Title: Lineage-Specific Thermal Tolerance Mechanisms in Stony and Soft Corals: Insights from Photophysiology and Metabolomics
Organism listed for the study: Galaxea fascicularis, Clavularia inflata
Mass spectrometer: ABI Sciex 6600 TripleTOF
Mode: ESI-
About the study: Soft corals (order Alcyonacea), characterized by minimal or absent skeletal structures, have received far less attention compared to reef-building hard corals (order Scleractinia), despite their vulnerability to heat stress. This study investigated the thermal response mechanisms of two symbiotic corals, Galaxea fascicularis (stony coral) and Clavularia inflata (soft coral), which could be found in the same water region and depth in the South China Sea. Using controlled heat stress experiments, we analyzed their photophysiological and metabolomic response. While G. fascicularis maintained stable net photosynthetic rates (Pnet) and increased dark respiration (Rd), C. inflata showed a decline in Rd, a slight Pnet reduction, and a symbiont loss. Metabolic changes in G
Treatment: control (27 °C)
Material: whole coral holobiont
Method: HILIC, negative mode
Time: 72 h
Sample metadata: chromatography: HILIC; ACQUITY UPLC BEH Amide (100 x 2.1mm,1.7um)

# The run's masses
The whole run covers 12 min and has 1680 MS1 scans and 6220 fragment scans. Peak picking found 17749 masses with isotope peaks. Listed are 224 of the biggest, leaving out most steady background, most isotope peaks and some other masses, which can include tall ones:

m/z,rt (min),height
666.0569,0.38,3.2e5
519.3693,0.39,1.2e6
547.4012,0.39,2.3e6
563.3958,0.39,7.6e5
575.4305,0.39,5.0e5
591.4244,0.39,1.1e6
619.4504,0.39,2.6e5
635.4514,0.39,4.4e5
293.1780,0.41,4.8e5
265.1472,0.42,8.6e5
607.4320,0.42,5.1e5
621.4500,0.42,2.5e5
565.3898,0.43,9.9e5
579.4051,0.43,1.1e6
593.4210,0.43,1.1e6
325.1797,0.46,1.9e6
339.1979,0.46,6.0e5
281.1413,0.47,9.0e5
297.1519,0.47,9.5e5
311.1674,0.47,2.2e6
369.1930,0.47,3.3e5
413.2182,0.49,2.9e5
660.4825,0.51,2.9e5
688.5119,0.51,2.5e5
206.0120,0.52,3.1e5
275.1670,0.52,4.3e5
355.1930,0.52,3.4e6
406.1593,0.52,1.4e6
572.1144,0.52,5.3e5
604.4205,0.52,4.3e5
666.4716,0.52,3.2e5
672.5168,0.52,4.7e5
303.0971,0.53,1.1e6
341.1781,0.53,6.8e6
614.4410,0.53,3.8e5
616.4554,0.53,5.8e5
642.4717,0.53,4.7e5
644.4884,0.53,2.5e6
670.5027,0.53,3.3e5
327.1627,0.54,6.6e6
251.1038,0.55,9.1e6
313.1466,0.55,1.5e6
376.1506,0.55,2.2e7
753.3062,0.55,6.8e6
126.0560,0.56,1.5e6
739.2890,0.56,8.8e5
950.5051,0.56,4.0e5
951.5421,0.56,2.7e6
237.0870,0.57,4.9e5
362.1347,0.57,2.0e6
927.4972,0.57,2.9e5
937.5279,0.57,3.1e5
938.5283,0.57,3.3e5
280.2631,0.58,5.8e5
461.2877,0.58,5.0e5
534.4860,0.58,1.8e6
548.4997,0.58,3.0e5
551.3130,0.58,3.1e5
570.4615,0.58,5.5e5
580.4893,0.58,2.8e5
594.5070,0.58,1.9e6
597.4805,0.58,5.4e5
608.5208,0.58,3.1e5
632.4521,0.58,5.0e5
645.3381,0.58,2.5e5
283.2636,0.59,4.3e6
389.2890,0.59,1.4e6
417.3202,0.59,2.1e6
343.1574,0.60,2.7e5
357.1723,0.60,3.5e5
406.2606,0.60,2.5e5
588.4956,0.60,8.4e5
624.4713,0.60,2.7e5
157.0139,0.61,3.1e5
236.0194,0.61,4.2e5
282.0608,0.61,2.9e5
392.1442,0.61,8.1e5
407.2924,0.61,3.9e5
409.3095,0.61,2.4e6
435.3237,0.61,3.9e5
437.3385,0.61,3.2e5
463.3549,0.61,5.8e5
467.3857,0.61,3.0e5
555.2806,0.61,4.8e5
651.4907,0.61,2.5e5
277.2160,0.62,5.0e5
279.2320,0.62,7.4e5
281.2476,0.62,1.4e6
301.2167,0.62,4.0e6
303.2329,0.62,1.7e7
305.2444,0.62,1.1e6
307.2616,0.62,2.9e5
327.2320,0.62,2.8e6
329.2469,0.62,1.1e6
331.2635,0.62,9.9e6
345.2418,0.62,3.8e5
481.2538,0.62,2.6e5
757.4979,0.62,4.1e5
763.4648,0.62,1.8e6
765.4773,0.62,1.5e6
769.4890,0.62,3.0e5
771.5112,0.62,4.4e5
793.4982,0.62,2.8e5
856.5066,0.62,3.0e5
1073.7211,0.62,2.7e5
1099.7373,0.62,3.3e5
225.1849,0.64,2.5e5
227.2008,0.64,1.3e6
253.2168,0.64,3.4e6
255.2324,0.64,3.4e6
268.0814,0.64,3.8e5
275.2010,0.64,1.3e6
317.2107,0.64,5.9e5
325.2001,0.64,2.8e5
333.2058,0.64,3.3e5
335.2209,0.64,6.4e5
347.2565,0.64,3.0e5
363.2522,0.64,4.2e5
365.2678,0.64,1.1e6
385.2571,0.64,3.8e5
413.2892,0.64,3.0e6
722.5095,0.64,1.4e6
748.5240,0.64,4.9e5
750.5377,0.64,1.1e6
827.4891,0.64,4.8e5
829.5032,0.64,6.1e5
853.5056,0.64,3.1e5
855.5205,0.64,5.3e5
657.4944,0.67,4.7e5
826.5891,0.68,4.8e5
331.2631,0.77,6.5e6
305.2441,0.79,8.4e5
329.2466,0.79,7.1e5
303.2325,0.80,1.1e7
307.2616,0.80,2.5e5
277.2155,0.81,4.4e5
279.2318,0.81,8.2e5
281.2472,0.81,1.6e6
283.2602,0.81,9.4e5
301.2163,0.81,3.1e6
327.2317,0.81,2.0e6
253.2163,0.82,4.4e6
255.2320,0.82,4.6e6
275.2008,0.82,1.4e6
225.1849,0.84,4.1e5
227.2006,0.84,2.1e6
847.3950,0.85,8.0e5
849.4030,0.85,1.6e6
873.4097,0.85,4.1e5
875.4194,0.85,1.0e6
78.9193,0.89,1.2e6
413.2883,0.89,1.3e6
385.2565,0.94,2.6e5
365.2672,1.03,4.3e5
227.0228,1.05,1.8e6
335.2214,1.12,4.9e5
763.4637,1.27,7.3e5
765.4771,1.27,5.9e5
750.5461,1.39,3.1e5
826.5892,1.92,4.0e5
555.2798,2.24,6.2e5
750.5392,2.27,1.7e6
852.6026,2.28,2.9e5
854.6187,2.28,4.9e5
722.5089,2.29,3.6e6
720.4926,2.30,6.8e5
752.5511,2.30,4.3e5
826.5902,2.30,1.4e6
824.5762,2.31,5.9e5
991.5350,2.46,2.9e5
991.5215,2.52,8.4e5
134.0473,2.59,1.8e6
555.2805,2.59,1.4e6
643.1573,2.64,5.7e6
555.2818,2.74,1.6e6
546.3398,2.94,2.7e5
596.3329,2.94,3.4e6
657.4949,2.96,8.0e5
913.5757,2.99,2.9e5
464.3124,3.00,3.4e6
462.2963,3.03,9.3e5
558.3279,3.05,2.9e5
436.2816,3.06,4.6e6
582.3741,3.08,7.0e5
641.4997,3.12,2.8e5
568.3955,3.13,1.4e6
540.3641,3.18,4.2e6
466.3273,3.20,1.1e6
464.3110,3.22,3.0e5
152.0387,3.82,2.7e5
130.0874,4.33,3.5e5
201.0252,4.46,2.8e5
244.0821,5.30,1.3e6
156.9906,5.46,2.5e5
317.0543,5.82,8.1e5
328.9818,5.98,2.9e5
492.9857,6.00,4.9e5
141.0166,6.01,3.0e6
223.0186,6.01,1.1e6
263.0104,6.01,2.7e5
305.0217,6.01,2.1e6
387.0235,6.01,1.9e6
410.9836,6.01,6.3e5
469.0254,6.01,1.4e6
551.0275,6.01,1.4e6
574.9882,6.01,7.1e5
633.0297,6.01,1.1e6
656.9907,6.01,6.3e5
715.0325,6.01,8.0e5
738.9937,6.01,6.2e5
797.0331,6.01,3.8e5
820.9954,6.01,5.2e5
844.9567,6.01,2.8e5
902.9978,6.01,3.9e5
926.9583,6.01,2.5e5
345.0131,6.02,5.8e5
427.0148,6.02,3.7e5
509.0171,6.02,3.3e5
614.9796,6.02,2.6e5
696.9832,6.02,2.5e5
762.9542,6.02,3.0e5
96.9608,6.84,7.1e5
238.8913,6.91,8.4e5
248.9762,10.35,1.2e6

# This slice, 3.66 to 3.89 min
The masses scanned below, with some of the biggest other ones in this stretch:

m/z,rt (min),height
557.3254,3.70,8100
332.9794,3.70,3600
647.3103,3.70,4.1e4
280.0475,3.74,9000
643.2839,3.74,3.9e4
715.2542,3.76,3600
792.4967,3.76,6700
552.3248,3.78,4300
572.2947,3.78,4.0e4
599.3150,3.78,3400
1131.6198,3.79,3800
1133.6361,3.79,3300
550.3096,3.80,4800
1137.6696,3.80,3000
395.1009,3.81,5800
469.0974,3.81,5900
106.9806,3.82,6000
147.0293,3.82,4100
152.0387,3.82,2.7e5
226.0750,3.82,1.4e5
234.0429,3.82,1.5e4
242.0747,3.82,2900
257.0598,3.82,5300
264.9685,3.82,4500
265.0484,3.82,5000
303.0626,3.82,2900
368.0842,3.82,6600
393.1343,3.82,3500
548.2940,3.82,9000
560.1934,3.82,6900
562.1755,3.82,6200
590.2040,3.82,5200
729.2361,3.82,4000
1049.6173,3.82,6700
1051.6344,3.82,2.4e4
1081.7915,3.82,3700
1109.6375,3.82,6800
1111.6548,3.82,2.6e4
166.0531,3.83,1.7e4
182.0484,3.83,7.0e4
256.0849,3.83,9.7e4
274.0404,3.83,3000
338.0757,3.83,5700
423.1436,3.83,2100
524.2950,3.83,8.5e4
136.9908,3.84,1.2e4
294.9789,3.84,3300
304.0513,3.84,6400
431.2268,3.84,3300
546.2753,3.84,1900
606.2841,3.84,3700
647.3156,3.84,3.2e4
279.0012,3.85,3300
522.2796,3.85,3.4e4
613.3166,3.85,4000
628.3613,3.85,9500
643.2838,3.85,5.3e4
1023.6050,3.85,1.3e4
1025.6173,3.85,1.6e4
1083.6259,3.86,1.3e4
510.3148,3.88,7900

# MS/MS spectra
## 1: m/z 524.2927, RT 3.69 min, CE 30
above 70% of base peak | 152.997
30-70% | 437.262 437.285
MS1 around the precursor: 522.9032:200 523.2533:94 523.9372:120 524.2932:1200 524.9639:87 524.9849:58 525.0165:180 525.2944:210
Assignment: A weak lead: LPS 18:0, C24H48NO9P, [M-H]-. This scan alone may not settle the call.
Annotated peaks:
  152.997: C3H6O5P-

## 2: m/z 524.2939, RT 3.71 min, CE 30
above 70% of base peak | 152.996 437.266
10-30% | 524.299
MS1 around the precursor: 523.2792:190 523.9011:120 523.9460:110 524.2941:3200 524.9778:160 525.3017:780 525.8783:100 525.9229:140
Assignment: Probably LPS 18:0, C24H48NO9P, as [M-H]-.
Annotated peaks:
  152.996: C3H6O5P-
  437.266: C21H42O7P- (loss of C3H5NO2)
  524.299: C24H47NO9P- precursor

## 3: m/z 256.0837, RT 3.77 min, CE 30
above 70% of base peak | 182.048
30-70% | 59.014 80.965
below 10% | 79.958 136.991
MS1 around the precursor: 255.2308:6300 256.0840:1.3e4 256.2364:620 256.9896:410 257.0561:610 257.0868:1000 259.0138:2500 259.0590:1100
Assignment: Ranked ion formulas (unconfirmed): C8H18NO6S-, score 0.80. If right, neutral C8H19NO6S, [M-H]-. If C8H18NO6S-: fragments: 182.048 C5H12NO4S-, 136.991 C3H5O4S-, 80.965 HO3S-, 59.014 C2H3O2-.

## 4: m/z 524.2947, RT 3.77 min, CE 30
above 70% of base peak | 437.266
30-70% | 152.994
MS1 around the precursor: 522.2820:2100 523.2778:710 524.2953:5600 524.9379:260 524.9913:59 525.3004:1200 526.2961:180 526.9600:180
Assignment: A weak lead: LPS 18:0, C24H48NO9P, [M-H]-.
Annotated peaks:
  152.994: C3H6O5P-
  437.266: C21H42O7P- (loss of C3H5NO2)

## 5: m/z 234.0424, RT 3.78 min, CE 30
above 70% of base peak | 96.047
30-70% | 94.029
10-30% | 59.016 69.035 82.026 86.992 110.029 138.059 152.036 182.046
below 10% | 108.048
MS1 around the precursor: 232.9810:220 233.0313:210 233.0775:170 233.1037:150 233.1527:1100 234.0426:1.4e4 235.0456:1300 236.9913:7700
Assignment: The ion is C8H12NO5S-. This scan alone may not settle the call.

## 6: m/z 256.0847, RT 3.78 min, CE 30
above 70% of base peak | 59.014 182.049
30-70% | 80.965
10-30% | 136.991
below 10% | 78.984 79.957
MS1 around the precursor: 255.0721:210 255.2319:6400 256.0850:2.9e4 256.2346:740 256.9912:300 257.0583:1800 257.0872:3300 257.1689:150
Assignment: Ranked ion formulas (unconfirmed): C8H18NO6S-, score 0.82. If right, neutral C8H19NO6S, [M-H]-. If C8H18NO6S-: assigned product ions: 182.049 C5H12NO4S-, 136.991 C3H5O4S-, 80.965 HO3S-, 78.984 CH3O2S-, 59.014 C2H3O2-.

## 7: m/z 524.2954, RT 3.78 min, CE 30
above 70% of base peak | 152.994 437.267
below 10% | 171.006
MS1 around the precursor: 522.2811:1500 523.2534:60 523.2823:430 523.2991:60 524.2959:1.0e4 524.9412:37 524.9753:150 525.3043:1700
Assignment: A weak lead: LPS 18:0, C24H48NO9P, [M-H]-.
Annotated peaks:
  152.994: C3H6O5P-
  171.006: C3H8O6P-
  437.267: C21H42O7P- (loss of C3H5NO2)

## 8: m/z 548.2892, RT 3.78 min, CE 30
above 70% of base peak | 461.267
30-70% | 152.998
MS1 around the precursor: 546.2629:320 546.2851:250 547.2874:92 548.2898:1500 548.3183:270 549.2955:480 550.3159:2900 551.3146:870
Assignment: Ion C26H47NO9P-, likely [M-H]- of C26H48NO9P; structure open. This scan alone may not settle the call.
Annotated peaks:
  461.267: C23H42O7P- (loss of C3H5NO2)

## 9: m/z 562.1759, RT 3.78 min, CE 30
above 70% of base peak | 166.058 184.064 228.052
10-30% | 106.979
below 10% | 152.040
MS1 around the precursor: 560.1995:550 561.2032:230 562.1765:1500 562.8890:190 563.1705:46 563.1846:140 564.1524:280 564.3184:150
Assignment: Ranked ion formulas (unconfirmed): C22H33N3O12P-, score 0.20.

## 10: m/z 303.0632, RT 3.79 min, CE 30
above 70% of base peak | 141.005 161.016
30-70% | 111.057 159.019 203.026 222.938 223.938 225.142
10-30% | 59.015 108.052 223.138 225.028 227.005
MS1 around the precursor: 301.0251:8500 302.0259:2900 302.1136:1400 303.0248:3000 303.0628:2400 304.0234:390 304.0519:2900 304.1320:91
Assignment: Low-mass fragments fit 111.057 C5H7N2O-, 59.015 C2H3O2-. The spectrum may be mixed.

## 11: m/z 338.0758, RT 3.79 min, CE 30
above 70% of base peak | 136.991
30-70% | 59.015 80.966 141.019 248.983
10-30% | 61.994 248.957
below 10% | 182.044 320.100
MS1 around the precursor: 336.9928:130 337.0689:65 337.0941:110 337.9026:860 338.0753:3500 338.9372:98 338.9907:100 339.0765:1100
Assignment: Low-mass fragments fit 59.015 C2H3O2-.

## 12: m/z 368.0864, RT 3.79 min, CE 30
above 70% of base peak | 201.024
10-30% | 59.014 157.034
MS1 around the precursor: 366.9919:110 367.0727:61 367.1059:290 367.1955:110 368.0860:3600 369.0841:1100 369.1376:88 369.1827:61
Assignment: Low-mass fragments fit 59.014 C2H3O2-. Ranked ion formulas (unconfirmed): C18H14N3O6-, score 0.35.

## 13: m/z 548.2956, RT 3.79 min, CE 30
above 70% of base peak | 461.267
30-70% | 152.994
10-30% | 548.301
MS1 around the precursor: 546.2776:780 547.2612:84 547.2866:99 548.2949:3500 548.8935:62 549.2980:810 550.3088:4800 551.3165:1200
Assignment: Ion C26H47NO9P-, likely [M-H]- of C26H48NO9P; structure open. Likely class: Glycerophospholipids.
Annotated peaks:
  152.994: C3H6O5P-
  461.267: C23H42O7P- (loss of C3H5NO2)
  548.301: C26H47NO9P- precursor

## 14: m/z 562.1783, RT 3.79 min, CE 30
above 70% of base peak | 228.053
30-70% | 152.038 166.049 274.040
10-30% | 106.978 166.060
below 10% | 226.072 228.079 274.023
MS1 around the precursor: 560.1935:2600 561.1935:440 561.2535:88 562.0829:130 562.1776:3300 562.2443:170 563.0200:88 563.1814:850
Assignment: Ranked ion formulas (unconfirmed): C22H33N3O12P-, score 0.23.

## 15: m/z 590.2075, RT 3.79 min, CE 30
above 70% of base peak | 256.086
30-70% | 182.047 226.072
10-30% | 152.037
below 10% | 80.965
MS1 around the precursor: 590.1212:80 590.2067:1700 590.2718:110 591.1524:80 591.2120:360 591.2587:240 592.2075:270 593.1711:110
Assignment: Ranked ion formulas (unconfirmed): C26H40NO10S2-, score 0.17.

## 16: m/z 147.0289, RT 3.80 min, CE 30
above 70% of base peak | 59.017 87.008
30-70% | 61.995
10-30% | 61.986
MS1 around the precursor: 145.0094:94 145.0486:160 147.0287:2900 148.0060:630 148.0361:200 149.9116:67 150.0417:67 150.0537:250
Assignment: The ion is C5H7O5-. Some main peaks are unassigned, so the spectrum may be mixed.

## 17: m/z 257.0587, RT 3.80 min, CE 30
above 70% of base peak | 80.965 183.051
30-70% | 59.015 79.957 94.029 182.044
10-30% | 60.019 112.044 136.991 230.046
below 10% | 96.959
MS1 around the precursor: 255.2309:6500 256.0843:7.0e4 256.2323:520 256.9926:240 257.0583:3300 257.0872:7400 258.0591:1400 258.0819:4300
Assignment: Low-mass fragments fit 59.015 C2H3O2-. The spectrum may be mixed.

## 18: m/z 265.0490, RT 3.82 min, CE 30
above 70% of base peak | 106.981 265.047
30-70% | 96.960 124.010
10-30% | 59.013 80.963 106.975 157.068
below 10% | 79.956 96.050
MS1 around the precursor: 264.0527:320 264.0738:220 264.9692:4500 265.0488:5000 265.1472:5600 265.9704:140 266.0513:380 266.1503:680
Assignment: Low-mass fragments fit 59.013 C2H3O2-. Ranked ion formulas (unconfirmed): C8H13N2O6S-, score 0.24. The spectrum may be mixed.

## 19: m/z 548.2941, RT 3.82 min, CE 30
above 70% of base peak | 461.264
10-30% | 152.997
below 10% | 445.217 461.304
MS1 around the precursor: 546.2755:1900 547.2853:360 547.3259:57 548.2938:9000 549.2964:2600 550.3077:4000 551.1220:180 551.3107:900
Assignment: Ion C26H47NO9P-, likely [M-H]- of C26H48NO9P; structure open. This scan alone may not settle the call.
Annotated peaks:
  445.217: C25H34O5P-
  461.264: C23H42O7P- (loss of C3H5NO2)
  461.304: C24H46O6P- (loss of C2HNO3)

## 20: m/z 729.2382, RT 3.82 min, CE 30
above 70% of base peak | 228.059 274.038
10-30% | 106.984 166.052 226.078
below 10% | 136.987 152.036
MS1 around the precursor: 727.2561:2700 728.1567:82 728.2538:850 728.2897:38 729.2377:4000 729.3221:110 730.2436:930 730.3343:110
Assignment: Unknown.

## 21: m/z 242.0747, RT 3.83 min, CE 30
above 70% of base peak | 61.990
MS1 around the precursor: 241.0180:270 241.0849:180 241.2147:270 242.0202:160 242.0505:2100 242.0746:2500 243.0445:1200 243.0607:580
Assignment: The ion is C9H12N3O5-. This scan alone may not settle the call.

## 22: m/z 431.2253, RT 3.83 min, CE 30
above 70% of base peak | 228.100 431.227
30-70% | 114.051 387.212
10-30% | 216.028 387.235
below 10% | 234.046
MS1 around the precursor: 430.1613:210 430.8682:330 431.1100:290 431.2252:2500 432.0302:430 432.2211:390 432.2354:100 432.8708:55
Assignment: Ion C22H31N4O5-, likely [M-H]- of C22H32N4O5; structure open. This scan alone may not settle the call.
Chance of each structure for C22H32N4O5 [M-H]-:
  CC(N)C(=O)NC(C(=O)NC(Cc1ccccc1)C(=O)N1CCCC1C(=O)O)C(C)C (in silico) (7%)
  CC(N)C(=O)NC(Cc1ccccc1)C(=O)NC(C(=O)N1CCCC1C(=O)O)C(C)C (in silico) (7%)
  none of these (86%)
Annotated peaks:
  387.235: C21H31N4O3- (loss of CO2)
  431.227: C22H31N4O5- precursor

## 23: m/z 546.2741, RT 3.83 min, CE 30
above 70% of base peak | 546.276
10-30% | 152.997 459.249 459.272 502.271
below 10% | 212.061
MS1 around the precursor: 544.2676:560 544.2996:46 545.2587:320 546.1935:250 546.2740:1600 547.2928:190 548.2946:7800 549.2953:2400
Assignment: Comes out with scan 2, and together they fit one molecule, C24H48NO9P, as [M-H]- there and [M+Na-2H]- here. A weak lead: LPS 18:0, C24H48NO9P, [M+Na-2H]-. This ion alone may not settle the call.
Annotated peaks:
  459.272: C20H44O9P- (loss of C4H2NNa)
  546.276: C24H46NNaO9P- precursor

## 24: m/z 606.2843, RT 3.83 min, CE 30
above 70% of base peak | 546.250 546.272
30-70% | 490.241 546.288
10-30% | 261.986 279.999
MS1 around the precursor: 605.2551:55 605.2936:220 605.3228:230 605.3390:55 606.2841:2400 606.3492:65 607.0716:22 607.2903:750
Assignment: Tentative composition C28H47NO11P-. The selected precursor is its M+2 isotope peak.

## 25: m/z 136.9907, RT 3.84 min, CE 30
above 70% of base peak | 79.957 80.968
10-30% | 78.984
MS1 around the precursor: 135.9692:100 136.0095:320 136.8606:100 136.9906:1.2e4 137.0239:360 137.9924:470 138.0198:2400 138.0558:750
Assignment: Ion C3H5O4S-, likely [M-H]- of C3H6O4S; structure open.
Chance of each structure for C3H6O4S [M-H]-:
  2,2-dioxooxathiolan-5-ol, O=S1(=O)CCC(O)O1 (13%)
  3-oxopropane-1-sulfonic acid, O=CCCS(=O)(=O)O (6%)
  none of these (81%)
Annotated peaks:
  78.984: CH3O2S- (loss of C2H2O2)

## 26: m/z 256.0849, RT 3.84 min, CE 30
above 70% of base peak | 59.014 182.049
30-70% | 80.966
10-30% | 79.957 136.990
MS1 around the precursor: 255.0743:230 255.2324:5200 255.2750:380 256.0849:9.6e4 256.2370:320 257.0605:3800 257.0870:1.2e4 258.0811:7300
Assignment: Ranked ion formulas (unconfirmed): C8H18NO6S-, score 0.72. If right, neutral C8H19NO6S, [M-H]-. If C8H18NO6S-: fragment formulas: 182.049 C5H12NO4S-, 136.990 C3H5O4S-, 80.966 HO3S-, 59.014 C2H3O2-.

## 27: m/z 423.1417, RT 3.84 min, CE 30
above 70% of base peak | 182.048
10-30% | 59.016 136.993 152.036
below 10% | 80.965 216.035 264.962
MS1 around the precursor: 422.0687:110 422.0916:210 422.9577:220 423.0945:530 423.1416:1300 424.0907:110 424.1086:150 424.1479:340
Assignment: Low-mass fragments fit 59.016 C2H3O2-. Ranked ion formulas (unconfirmed): C16H27N2O9S-, score 0.48.

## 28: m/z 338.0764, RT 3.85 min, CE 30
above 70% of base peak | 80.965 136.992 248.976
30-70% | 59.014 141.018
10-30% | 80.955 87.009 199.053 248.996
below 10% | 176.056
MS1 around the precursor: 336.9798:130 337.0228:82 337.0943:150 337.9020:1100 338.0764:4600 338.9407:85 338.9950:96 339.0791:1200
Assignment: Low-mass fragments fit 87.009 C3H3O3-, 59.014 C2H3O2-. Ranked ion formulas (unconfirmed): C14H16N3O5S-, score 0.08.

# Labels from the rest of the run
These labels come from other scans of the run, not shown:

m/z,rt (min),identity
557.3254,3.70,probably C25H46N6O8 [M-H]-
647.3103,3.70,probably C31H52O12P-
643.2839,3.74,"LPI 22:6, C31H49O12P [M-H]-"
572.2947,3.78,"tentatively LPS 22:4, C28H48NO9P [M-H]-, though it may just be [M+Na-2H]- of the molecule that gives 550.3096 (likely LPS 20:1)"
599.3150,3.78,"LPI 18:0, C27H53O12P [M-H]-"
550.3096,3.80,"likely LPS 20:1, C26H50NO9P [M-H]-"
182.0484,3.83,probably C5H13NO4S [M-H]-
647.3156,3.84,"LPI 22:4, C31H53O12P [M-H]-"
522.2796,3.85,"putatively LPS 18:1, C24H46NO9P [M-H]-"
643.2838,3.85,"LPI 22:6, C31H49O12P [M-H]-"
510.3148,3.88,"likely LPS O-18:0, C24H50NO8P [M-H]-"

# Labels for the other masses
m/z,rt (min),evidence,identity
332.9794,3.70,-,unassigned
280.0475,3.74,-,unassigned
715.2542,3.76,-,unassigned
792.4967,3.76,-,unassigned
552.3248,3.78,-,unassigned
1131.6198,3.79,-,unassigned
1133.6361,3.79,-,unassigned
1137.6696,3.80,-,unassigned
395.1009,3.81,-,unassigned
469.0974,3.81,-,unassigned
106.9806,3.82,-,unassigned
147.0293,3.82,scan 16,probably C5H7O5- (the spectrum may be mixed)
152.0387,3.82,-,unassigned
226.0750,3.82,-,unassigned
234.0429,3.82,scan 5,probably C8H12NO5S-
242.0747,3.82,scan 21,probably C9H12N3O5-
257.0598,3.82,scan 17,unassigned
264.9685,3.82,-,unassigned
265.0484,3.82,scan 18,unassigned
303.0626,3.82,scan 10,unassigned
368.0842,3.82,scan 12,unassigned
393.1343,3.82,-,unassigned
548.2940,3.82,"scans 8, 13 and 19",probably C26H48NO9P [M-H]-
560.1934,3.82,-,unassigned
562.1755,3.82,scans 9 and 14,unassigned
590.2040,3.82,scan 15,unassigned
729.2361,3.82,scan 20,unassigned
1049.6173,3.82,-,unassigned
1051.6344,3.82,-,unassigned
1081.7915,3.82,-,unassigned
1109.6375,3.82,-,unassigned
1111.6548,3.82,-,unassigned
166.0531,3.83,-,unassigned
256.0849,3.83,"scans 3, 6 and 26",unassigned
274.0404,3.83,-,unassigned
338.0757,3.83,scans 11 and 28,unassigned
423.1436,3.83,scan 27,unassigned
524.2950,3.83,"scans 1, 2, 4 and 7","likely LPS 18:0, C24H48NO9P [M-H]-"
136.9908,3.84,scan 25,probably C3H6O4S [M-H]-
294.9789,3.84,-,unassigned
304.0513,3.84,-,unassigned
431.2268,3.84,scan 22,probably C22H32N4O5 [M-H]-
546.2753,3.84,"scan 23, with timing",probably [M+Na-2H]- of the molecule that gives 524.2950 (likely LPS 18:0)
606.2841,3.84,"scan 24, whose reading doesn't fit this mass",unassigned
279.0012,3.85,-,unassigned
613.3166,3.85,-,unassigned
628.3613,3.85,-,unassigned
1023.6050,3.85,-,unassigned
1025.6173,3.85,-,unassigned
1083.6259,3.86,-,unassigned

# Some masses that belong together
- At 3.83 min, 2 masses probably come from one molecule, likely LPS 18:0 (C24H48NO9P): 524.2950 [M-H]- and 546.2753 [M+Na-2H]-.